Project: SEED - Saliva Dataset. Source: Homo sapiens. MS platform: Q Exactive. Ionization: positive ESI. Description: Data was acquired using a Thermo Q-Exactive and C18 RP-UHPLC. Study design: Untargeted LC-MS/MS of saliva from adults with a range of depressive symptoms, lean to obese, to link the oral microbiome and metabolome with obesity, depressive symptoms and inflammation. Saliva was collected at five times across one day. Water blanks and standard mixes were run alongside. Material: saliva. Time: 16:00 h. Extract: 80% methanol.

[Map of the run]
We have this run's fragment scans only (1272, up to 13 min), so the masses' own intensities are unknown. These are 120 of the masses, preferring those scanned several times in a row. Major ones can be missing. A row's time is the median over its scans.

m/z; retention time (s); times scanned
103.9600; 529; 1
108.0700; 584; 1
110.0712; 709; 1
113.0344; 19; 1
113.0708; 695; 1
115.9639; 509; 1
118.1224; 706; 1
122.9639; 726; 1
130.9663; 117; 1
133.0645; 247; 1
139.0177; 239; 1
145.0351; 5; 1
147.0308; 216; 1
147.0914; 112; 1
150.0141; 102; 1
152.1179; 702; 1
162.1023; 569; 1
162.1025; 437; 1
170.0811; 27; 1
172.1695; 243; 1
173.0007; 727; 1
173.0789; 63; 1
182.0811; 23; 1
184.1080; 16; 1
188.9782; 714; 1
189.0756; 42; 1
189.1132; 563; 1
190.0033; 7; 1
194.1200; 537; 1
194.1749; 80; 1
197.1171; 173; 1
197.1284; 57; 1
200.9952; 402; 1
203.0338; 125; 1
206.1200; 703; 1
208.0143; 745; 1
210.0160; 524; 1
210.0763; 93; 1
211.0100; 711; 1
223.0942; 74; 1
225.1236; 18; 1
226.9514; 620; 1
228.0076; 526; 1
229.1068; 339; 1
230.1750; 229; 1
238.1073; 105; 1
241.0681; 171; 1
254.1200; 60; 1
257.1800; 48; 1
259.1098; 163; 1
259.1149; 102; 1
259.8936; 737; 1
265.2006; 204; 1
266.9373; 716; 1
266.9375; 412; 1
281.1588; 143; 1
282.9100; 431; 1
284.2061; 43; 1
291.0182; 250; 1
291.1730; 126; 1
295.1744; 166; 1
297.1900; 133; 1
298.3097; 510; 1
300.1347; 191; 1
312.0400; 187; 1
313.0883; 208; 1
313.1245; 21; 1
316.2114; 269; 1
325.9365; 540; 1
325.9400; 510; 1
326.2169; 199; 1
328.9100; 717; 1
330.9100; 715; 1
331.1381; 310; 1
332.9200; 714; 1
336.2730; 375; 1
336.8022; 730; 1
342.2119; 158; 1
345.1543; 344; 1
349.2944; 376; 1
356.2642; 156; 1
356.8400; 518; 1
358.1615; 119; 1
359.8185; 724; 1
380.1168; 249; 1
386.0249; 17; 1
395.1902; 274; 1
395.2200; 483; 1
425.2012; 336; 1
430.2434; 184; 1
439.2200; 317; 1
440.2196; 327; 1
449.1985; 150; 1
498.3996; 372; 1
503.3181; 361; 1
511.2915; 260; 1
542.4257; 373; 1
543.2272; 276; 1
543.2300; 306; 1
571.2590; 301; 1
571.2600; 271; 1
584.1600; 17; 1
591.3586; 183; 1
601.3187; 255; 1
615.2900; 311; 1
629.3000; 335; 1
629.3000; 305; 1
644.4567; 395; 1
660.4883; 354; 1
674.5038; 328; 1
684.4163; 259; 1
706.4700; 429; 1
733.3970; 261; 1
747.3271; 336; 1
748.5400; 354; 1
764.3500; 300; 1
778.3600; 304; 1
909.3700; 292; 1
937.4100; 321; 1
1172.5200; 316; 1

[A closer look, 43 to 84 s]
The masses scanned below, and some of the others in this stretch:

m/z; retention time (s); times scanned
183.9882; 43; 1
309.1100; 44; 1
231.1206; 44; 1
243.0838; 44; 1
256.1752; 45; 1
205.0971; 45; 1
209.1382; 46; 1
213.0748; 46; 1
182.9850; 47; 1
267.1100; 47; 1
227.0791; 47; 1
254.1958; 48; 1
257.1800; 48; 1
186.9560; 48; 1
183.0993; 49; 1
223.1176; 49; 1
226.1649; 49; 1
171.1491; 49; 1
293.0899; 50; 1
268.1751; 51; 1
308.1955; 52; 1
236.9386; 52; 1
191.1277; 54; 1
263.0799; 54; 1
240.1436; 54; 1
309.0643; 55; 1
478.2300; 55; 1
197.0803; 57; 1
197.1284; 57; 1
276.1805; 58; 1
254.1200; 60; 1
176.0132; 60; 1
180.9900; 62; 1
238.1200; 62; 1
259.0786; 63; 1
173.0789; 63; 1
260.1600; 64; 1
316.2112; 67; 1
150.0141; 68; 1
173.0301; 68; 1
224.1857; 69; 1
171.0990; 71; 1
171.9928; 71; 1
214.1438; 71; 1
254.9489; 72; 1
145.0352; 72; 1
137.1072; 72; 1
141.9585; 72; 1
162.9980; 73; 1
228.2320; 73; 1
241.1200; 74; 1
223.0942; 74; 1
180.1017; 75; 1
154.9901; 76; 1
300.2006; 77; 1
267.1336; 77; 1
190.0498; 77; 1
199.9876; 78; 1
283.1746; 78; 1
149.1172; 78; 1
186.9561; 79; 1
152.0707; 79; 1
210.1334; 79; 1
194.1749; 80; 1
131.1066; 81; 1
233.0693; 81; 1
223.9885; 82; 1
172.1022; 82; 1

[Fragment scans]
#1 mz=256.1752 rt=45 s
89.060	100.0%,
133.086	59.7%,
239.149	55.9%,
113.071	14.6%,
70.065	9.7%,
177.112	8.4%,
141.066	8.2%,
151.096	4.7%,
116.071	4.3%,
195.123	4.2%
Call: Likely pentaethylene glycol, OCCOCCOCCOCCOCCO or a close isomer (C10H22O6, [M+NH4]+). Confidence 0.74. Class: Organooxygen compounds.
Fragment ions:
89.060 C4H9O2+
133.086 C6H13O3+
151.096 C6H15O4+
177.112 C8H17O4+
195.123 C8H19O5+ (C2H7NO lost)
239.149 C10H23O6+ (NH3 lost)
Structure candidates for C10H22O6 [M+NH4]+, most likely first:
pentaethylene glycol, OCCOCCOCCOCCOCCO: 45%
other: 55%

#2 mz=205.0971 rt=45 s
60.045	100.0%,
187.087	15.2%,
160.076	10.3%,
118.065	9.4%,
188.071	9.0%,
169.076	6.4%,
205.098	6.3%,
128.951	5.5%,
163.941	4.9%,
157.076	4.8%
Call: [M+H]+ of C11H12N2O2; best candidate, uncertain: 2-amino-3-hydroxy-1-(1H-indol-3-yl)propan-1-one, NC(CO)C(=O)c1c[nH]c2ccccc12. Confidence 0.67. Class: Indoles and derivatives.
Fragment ions:
60.045 C2H6NO+
118.065 C8H8N+ (C3H5NO2 lost)
157.076 C10H9N2+ (CH4O2 lost)
160.076 C10H10NO+ (CH3NO lost)
169.076 C11H9N2+ (2 H2O lost)
187.087 C11H11N2O+ (H2O lost)
188.071 C11H10NO2+ (NH3 lost)
205.098 C11H13N2O2+ precursor
Structure candidates for C11H12N2O2 [M+H]+, most likely first:
2-amino-3-hydroxy-1-(1H-indol-3-yl)propan-1-one, NC(CO)C(=O)c1c[nH]c2ccccc12: 67%
other: 33%

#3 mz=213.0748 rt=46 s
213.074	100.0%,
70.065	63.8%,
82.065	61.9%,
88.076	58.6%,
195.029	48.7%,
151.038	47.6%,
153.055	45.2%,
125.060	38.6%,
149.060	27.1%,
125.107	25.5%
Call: Neutral losses: C2H4O2 to 153.055, CH2O2 + H2O to 149.060. Small ions: 153.055 C8H9O3+, 125.060 C7H9O2+, 82.065 C5H8N+, 70.065 C4H8N+.

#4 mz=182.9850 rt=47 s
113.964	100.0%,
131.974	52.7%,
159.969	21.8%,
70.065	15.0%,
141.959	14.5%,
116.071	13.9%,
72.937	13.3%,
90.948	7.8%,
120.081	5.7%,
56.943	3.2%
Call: Reads as inorganic or metal-containing ion. Confidence 0.80.

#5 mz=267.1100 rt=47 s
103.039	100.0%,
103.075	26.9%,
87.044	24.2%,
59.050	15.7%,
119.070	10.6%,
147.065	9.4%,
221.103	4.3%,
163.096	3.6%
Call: Formula candidates: C14H16N2NaO2+, score 0.17. Small ions: 119.070 C5H11O3+, 103.075 C5H11O2+, 103.039 C4H7O3+, 87.044 C4H7O2+, 59.050 C3H7O+.

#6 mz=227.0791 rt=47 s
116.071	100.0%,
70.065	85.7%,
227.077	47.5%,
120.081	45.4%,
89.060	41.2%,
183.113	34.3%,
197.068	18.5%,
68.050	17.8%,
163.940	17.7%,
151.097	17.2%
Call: Elutes with scan 2, and the two masses fit one molecule, C11H12N2O2, as [M+H]+ there and [M+Na]+ here. Without that clue: [M+Na]+ of C11H12N2O2, probably Tryptophan, NC(Cc1c[nH]c2ccccc12)C(=O)O. Confidence 0.85. Class: Indoles and derivatives. Another ion of the same compound would help confirm this.
Fragment ions:
68.050 C4H6N+
70.065 C4H8N+
116.071 C5H10NO2+
120.081 C8H10N+
197.068 C10H10N2NaO+ (CH2O lost)
227.077 C11H12N2NaO2+ precursor

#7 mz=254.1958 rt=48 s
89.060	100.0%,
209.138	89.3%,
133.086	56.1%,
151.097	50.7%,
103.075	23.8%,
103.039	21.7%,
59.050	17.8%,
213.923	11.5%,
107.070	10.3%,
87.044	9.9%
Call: Likely formula C11H24O5 ([M+NH4]+, ion C11H28NO5+). Confidence 0.76. Class: Organooxygen compounds.
Fragment ions:
59.050 C3H7O+
87.044 C4H7O2+
89.060 C4H9O2+
103.039 C4H7O3+
103.075 C5H11O2+
107.070 C4H11O3+
133.086 C6H13O3+
151.097 C6H15O4+
209.138 C9H21O5+ (C2H7N lost)
Structure candidates for C11H24O5 [M+NH4]+, most likely first:
2-[2-[2-(1-ethoxypropan-2-yloxy)ethoxy]ethoxy]ethanol, CCOCC(C)OCCOCCOCCO: 15%
CCOC(C)COCCOCCOCCO (in silico): 7%
other: 78%

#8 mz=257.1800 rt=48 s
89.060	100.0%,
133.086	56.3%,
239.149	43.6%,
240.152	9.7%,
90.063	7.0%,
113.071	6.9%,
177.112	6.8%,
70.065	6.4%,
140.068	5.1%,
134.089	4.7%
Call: Small ions: 70.065 C4H8N+.

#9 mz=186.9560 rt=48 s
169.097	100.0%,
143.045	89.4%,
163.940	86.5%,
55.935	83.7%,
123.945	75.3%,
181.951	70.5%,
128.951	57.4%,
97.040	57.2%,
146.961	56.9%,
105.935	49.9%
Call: Reads as inorganic or metal-containing ion. Confidence 0.80.

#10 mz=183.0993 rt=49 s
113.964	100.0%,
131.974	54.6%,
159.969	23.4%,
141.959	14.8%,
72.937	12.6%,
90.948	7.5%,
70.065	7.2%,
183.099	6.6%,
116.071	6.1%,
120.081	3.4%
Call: Reads as inorganic or metal-containing ion. A better scan would help confirm this. Confidence 0.78.

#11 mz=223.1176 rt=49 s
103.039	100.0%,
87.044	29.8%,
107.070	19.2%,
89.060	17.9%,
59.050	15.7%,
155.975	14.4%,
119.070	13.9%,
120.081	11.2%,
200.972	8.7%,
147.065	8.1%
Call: Formula only (level 4): ion C9H19O6+; adduct uncertain.
Fragment ions:
59.050 C3H7O+
87.044 C4H7O2+
89.060 C4H9O2+
103.039 C4H7O3+
107.070 C4H11O3+
119.070 C5H11O3+
147.065 C6H11O4+ (C3H8O2 lost)

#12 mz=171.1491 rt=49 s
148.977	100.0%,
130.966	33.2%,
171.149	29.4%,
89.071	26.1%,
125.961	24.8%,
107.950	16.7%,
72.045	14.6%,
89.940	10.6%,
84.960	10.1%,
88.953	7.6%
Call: Tentative composition C9H19N2O+. Much of the strong signal is not assigned to this ion.

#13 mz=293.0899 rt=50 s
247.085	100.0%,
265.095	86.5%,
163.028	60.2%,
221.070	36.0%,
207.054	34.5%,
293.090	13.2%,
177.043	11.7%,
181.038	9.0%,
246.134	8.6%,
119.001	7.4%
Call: Formula candidates: C11H18ClN2O5+, score 0.10. Neutral losses: CO to 265.095, CH2O2 to 247.085.

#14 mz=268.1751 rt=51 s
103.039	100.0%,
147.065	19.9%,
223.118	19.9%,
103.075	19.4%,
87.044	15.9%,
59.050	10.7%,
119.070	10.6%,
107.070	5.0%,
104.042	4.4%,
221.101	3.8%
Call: Likely formula C11H22O6 ([M+NH4]+, ion C11H26NO6+). Confidence 0.93. Class: Carboxylic acids and derivatives.
Fragment ions:
59.050 C3H7O+
87.044 C4H7O2+
103.039 C4H7O3+
103.075 C5H11O2+
107.070 C4H11O3+
119.070 C5H11O3+
147.065 C6H11O4+
223.118 C9H19O6+ (C2H7N lost)

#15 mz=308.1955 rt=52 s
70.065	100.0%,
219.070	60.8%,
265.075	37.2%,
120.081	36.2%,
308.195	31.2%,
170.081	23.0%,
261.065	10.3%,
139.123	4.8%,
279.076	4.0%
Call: Small ions: 170.081 C8H12NO3+, 120.081 C8H10N+, 70.065 C4H8N+.

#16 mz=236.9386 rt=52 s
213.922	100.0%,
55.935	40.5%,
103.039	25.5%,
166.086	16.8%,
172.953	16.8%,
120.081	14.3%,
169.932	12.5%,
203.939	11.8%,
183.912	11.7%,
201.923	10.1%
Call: Reads as inorganic or metal-containing ion. Confidence 0.80.

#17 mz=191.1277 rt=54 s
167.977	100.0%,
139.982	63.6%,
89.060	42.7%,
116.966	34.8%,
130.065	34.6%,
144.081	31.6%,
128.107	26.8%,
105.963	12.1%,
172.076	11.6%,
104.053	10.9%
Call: Ion formula C9H19O4+; adduct and structure open. A better scan would help confirm this. Much of the strong signal is not assigned to this ion.

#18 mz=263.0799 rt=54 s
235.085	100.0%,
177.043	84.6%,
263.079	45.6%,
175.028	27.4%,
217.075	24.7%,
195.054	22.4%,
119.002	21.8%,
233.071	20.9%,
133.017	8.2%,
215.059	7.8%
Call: Reads as metal adduct ion. Confidence 0.70.

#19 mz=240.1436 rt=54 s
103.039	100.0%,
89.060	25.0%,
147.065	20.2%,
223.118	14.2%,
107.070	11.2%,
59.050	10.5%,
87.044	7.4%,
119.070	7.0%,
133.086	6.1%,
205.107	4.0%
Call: Ion formula C9H22NO6+; adduct and structure open. Confidence 1.00. Class: Carboxylic acids and derivatives.
Fragment ions:
59.050 C3H7O+
87.044 C4H7O2+
89.060 C4H9O2+
103.039 C4H7O3+
107.070 C4H11O3+
119.070 C5H11O3+
133.086 C6H13O3+
147.065 C6H11O4+
223.118 C9H19O6+ (NH3 lost)

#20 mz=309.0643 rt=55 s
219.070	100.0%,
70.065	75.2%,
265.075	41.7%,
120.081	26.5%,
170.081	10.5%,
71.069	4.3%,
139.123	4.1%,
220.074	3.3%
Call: Formula candidates: C12H13N4O4S+, score 0.18. Neutral losses: CO2 to 265.075. Small ions: 120.081 C8H10N+, 70.065 C4H8N+.

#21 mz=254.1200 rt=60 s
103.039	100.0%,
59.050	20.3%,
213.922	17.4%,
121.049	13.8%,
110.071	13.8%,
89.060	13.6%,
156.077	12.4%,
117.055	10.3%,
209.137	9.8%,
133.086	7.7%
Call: Small ions: 89.060 C4H9O2+, 59.050 C3H7O+.

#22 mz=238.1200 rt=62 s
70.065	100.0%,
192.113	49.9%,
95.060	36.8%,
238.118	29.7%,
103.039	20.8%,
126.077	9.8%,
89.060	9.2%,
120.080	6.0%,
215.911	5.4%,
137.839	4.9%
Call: Likely formula C11H15N3O3 ([M+H]+, ion C11H16N3O3+). Confidence 0.94. Class: Carboxylic acids and derivatives.
Fragment ions:
70.065 C4H8N+
95.060 C5H7N2+
103.039 C4H7O3+
120.080 C8H10N+
192.113 C10H14N3O+ (CH2O2 lost)
238.118 C11H16N3O3+ precursor

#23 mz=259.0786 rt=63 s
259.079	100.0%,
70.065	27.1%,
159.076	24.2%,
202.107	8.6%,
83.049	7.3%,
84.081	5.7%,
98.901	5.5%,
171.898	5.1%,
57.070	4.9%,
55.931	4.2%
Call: Small ions: 84.081 C5H10N+, 83.049 C5H7O+, 70.065 C4H8N+, 57.070 C4H9+.

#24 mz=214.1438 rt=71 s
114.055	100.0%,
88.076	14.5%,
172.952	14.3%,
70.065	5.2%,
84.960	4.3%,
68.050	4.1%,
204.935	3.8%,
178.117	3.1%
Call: Likely formula C11H19NO3 ([M+H]+, ion C11H20NO3+). Confidence 0.87. Class: Carboxylic acids and derivatives.
Fragment ions:
68.050 C4H6N+
70.065 C4H8N+
88.076 C4H10NO+
114.055 C5H8NO2+

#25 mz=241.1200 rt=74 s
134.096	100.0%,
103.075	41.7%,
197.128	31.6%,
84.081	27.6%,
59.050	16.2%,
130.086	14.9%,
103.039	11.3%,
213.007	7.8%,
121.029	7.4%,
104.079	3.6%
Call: Small ions: 134.096 C9H12N+, 130.086 C6H12NO2+, 103.075 C5H11O2+, 103.039 C4H7O3+, 84.081 C5H10N+, 59.050 C3H7O+.

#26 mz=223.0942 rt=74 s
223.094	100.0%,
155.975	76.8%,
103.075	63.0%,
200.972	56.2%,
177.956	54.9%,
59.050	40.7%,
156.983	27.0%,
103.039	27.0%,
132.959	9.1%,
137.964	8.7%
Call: Tentative composition C10H16NaO4+. Another ion of the same compound would help confirm this.

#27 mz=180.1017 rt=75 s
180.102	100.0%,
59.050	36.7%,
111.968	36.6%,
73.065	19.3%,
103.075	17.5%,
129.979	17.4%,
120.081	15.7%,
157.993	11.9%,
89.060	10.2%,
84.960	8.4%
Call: Likely formula C10H13NO2 ([M+H]+, ion C10H14NO2+). Confidence 0.76.
Fragment ions:
59.050 C3H7O+
73.065 C4H9O+
103.075 C5H11O2+ (C5H3N lost)
120.081 C8H10N+ (C2H4O2 lost)
180.102 C10H14NO2+ precursor

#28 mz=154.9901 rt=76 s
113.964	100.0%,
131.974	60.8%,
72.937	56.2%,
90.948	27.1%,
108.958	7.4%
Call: Reads as inorganic or metal-containing ion. Confidence 0.80.

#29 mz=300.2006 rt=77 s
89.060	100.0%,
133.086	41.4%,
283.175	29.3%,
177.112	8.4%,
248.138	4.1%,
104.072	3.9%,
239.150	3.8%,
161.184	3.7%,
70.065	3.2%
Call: [M+NH4]+ of C12H26O7; best candidate, uncertain: Hexaethylene glycol, OCCOCCOCCOCCOCCOCCO. Confidence 0.61. Class: Organooxygen compounds.
Fragment ions:
89.060 C4H9O2+
133.086 C6H13O3+
283.175 C12H27O7+ (NH3 lost)
Structure candidates for C12H26O7 [M+NH4]+, most likely first:
Hexaethylene glycol, OCCOCCOCCOCCOCCOCCO: 61%
other: 39%

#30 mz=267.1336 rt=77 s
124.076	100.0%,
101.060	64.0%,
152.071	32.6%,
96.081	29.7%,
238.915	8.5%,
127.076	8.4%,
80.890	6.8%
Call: Tentative composition C13H19N2O4+. Confidence 0.51.
Fragment ions:
96.081 C6H10N+
101.060 C5H9O2+
124.076 C7H10NO+
127.076 C7H11O2+
152.071 C8H10NO2+
Structure candidates for C13H18N2O4 [M+H]+, most likely first:
methyl 4-[(2-methoxyphenyl)carbamoylamino]butanoate, COC(=O)CCCNC(=O)Nc1ccccc1OC: 20%
other: 80%

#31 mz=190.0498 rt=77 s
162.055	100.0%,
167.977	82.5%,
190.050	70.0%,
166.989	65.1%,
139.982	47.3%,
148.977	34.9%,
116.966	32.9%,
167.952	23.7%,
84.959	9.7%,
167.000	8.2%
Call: [M+H]+ of C10H7NO3, probably Kynurenic acid, O=C(O)c1cc(=O)c2ccccc2[nH]1. Much of the strong signal is not assigned to this ion.

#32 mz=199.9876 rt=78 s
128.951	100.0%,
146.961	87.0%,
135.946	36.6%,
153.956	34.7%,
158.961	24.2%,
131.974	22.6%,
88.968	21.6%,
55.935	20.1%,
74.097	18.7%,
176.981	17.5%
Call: Reads as inorganic or metal-containing ion. Confidence 0.80.

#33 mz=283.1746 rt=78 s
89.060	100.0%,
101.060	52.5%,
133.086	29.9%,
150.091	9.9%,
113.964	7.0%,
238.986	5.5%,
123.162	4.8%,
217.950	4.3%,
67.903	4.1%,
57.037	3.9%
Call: Elutes with scan 29, and together they fit one molecule, C12H26O7, as [M+NH4]+ there and [M+H]+ here. [M+H]+ of C12H26O7; best candidate, uncertain: Hexaethylene glycol, OCCOCCOCCOCCOCCOCCO. Confidence 0.66. Class: Organooxygen compounds.
Fragment ions:
89.060 C4H9O2+
101.060 C5H9O2+
133.086 C6H13O3+
Structure candidates for C12H26O7 [M+H]+, most likely first:
Hexaethylene glycol, OCCOCCOCCOCCOCCOCCO: 66%
other: 34%

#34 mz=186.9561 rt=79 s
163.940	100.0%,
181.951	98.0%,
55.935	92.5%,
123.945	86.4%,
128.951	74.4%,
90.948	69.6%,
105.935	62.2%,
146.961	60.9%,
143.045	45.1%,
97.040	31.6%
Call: Reads as inorganic or metal-containing ion. Confidence 0.80.

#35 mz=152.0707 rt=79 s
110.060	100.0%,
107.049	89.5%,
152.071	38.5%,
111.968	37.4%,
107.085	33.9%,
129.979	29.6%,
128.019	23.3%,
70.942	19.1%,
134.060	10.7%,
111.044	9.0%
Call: Likely formula C8H9NO2 ([M+H]+, ion C8H10NO2+). Confidence 0.72.
Fragment ions:
107.049 C7H7O+ (CH3NO lost)
110.060 C6H8NO+ (C2H2O lost)
111.044 C6H7O2+ (C2H3N lost)
134.060 C8H8NO+ (H2O lost)
152.071 C8H10NO2+ precursor
Structure candidates for C8H9NO2 [M+H]+, most likely first:
Acetaminophen, CC(=O)Nc1ccc(O)cc1: 28%
3-Acetamidophenol, CC(=O)Nc1cccc(O)c1: 4%
other: 68%

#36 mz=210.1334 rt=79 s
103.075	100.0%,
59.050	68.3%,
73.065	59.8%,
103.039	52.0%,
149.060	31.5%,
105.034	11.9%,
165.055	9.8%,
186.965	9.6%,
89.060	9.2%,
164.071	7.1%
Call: Likely formula C8H16O5 ([M+NH4]+, ion C8H20NO5+). Confidence 0.98. Class: Carboxylic acids and derivatives.
Fragment ions:
59.050 C3H7O+
73.065 C4H9O+
89.060 C4H9O2+
103.039 C4H7O3+
103.075 C5H11O2+
105.034 C7H5O+

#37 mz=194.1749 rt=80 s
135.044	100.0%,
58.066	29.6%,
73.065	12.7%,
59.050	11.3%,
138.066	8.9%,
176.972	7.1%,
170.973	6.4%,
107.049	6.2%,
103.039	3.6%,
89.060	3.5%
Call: Tentative composition C9H24NO3+. This spectrum alone may not be enough to confirm it.

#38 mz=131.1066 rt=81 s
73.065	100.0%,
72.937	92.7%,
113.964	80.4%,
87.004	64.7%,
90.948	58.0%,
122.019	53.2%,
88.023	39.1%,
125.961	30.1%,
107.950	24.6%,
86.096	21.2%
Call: Small ions: 86.096 C5H12N+, 73.065 C4H9O+.

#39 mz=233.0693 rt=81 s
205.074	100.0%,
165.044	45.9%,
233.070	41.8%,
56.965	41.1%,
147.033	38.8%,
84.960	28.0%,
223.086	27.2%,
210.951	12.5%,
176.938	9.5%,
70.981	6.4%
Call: Probably not a sample metabolite as such: calcium adduct ion, CaC8H17O5+. Confidence 0.78.

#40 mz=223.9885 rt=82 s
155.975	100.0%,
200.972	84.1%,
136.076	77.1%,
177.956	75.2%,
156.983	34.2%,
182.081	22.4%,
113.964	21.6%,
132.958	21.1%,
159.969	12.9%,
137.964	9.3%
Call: Reads as inorganic or metal-containing ion. Confidence 0.80.

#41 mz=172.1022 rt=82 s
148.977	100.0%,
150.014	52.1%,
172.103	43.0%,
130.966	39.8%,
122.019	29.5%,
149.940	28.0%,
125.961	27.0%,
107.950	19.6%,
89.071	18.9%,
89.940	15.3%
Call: Unassigned.

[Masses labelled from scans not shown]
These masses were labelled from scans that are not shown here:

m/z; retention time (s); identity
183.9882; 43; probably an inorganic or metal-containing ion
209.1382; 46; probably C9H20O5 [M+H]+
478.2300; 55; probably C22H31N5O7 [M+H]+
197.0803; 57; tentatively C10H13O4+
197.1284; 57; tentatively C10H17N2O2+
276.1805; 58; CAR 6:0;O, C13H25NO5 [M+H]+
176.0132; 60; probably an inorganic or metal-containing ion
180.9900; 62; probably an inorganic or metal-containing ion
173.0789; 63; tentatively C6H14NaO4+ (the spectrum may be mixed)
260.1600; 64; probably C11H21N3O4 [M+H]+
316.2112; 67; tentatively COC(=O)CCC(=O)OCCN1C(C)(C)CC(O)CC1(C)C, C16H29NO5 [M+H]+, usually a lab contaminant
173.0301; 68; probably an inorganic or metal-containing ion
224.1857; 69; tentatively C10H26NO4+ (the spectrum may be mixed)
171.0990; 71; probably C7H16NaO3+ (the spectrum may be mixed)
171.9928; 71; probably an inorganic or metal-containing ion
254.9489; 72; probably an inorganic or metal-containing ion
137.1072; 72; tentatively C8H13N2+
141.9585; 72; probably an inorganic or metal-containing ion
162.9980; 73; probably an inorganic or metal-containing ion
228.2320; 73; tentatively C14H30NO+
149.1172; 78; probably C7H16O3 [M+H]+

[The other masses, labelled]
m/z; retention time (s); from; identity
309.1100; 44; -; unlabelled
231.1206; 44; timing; probably [M+Na]+ of the molecule that gives 209.1382 (C9H20O5)
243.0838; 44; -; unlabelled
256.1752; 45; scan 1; likely pentaethylene glycol or an isomer, C10H22O6 [M+NH4]+, usually a lab contaminant
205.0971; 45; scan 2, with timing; tentatively 2-amino-3-hydroxy-1-(1H-indol-3-yl)propan-1-one, C11H12N2O2 [M+H]+, though it may just be [M+H]+ of the molecule that gives 227.0791 (likely Tryptophan)
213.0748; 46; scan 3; unlabelled
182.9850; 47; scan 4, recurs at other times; probably an inorganic or metal-containing ion (perhaps background, or a peak's tail)
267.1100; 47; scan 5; unlabelled
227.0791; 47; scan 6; likely Tryptophan, C11H12N2O2 [M+Na]+
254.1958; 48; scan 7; probably C11H24O5 [M+NH4]+
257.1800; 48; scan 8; unlabelled
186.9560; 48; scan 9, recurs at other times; probably an inorganic or metal-containing ion (perhaps background, or a peak's tail)
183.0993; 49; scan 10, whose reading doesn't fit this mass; unlabelled
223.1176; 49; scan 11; C9H19O6+
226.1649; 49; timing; probably [M+NH4]+ of the molecule that gives 209.1382 (C9H20O5)
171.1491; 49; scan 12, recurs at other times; tentatively C9H19N2O+ (the spectrum may be mixed) (perhaps background, or a peak's tail)
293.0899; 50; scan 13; unlabelled
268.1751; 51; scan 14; probably C11H22O6 [M+NH4]+
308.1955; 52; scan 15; unlabelled
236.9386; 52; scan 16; probably an inorganic or metal-containing ion
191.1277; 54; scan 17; probably C9H19O4+ (the spectrum may be mixed)
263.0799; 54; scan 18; probably a metal adduct ion
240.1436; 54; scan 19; C9H22NO6+
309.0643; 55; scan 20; unlabelled
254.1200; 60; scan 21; unlabelled
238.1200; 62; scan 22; probably C11H15N3O3 [M+H]+
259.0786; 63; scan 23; unlabelled
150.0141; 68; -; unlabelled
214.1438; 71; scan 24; probably C11H19NO3 [M+H]+
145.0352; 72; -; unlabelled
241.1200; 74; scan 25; unlabelled
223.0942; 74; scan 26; tentatively C10H16NaO4+
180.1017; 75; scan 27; probably C10H13NO2 [M+H]+
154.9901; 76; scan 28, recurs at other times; probably an inorganic or metal-containing ion (perhaps background, or a peak's tail)
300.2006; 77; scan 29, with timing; probably [M+NH4]+ of the molecule that gives 283.1746 (tentatively Hexaethylene glycol), usually a lab contaminant
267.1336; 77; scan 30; tentatively C13H19N2O4+
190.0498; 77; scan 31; likely Kynurenic acid, C10H7NO3 [M+H]+ (the spectrum may be mixed)
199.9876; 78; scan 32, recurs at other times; probably an inorganic or metal-containing ion (perhaps background, or a peak's tail)
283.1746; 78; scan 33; tentatively Hexaethylene glycol, C12H26O7 [M+H]+, usually a lab contaminant
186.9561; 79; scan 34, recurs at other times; probably an inorganic or metal-containing ion (perhaps background, or a peak's tail)
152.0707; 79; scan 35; probably C8H9NO2 [M+H]+
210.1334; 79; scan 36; probably C8H16O5 [M+NH4]+
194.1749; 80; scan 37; tentatively C9H24NO3+
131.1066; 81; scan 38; unlabelled
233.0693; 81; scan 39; probably a calcium adduct ion
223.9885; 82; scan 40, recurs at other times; probably an inorganic or metal-containing ion (perhaps background, or a peak's tail)
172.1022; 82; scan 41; unlabelled

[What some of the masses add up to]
- At 46 s, 3 masses probably come from one molecule, C9H20O5: 209.1382 [M+H]+, 231.1206 [M+Na]+ and 226.1649 [M+NH4]+.
- At 78 s, 2 masses probably come from one molecule, tentatively Hexaethylene glycol (C12H26O7), usually a lab contaminant: 283.1746 [M+H]+ and 300.2006 [M+NH4]+.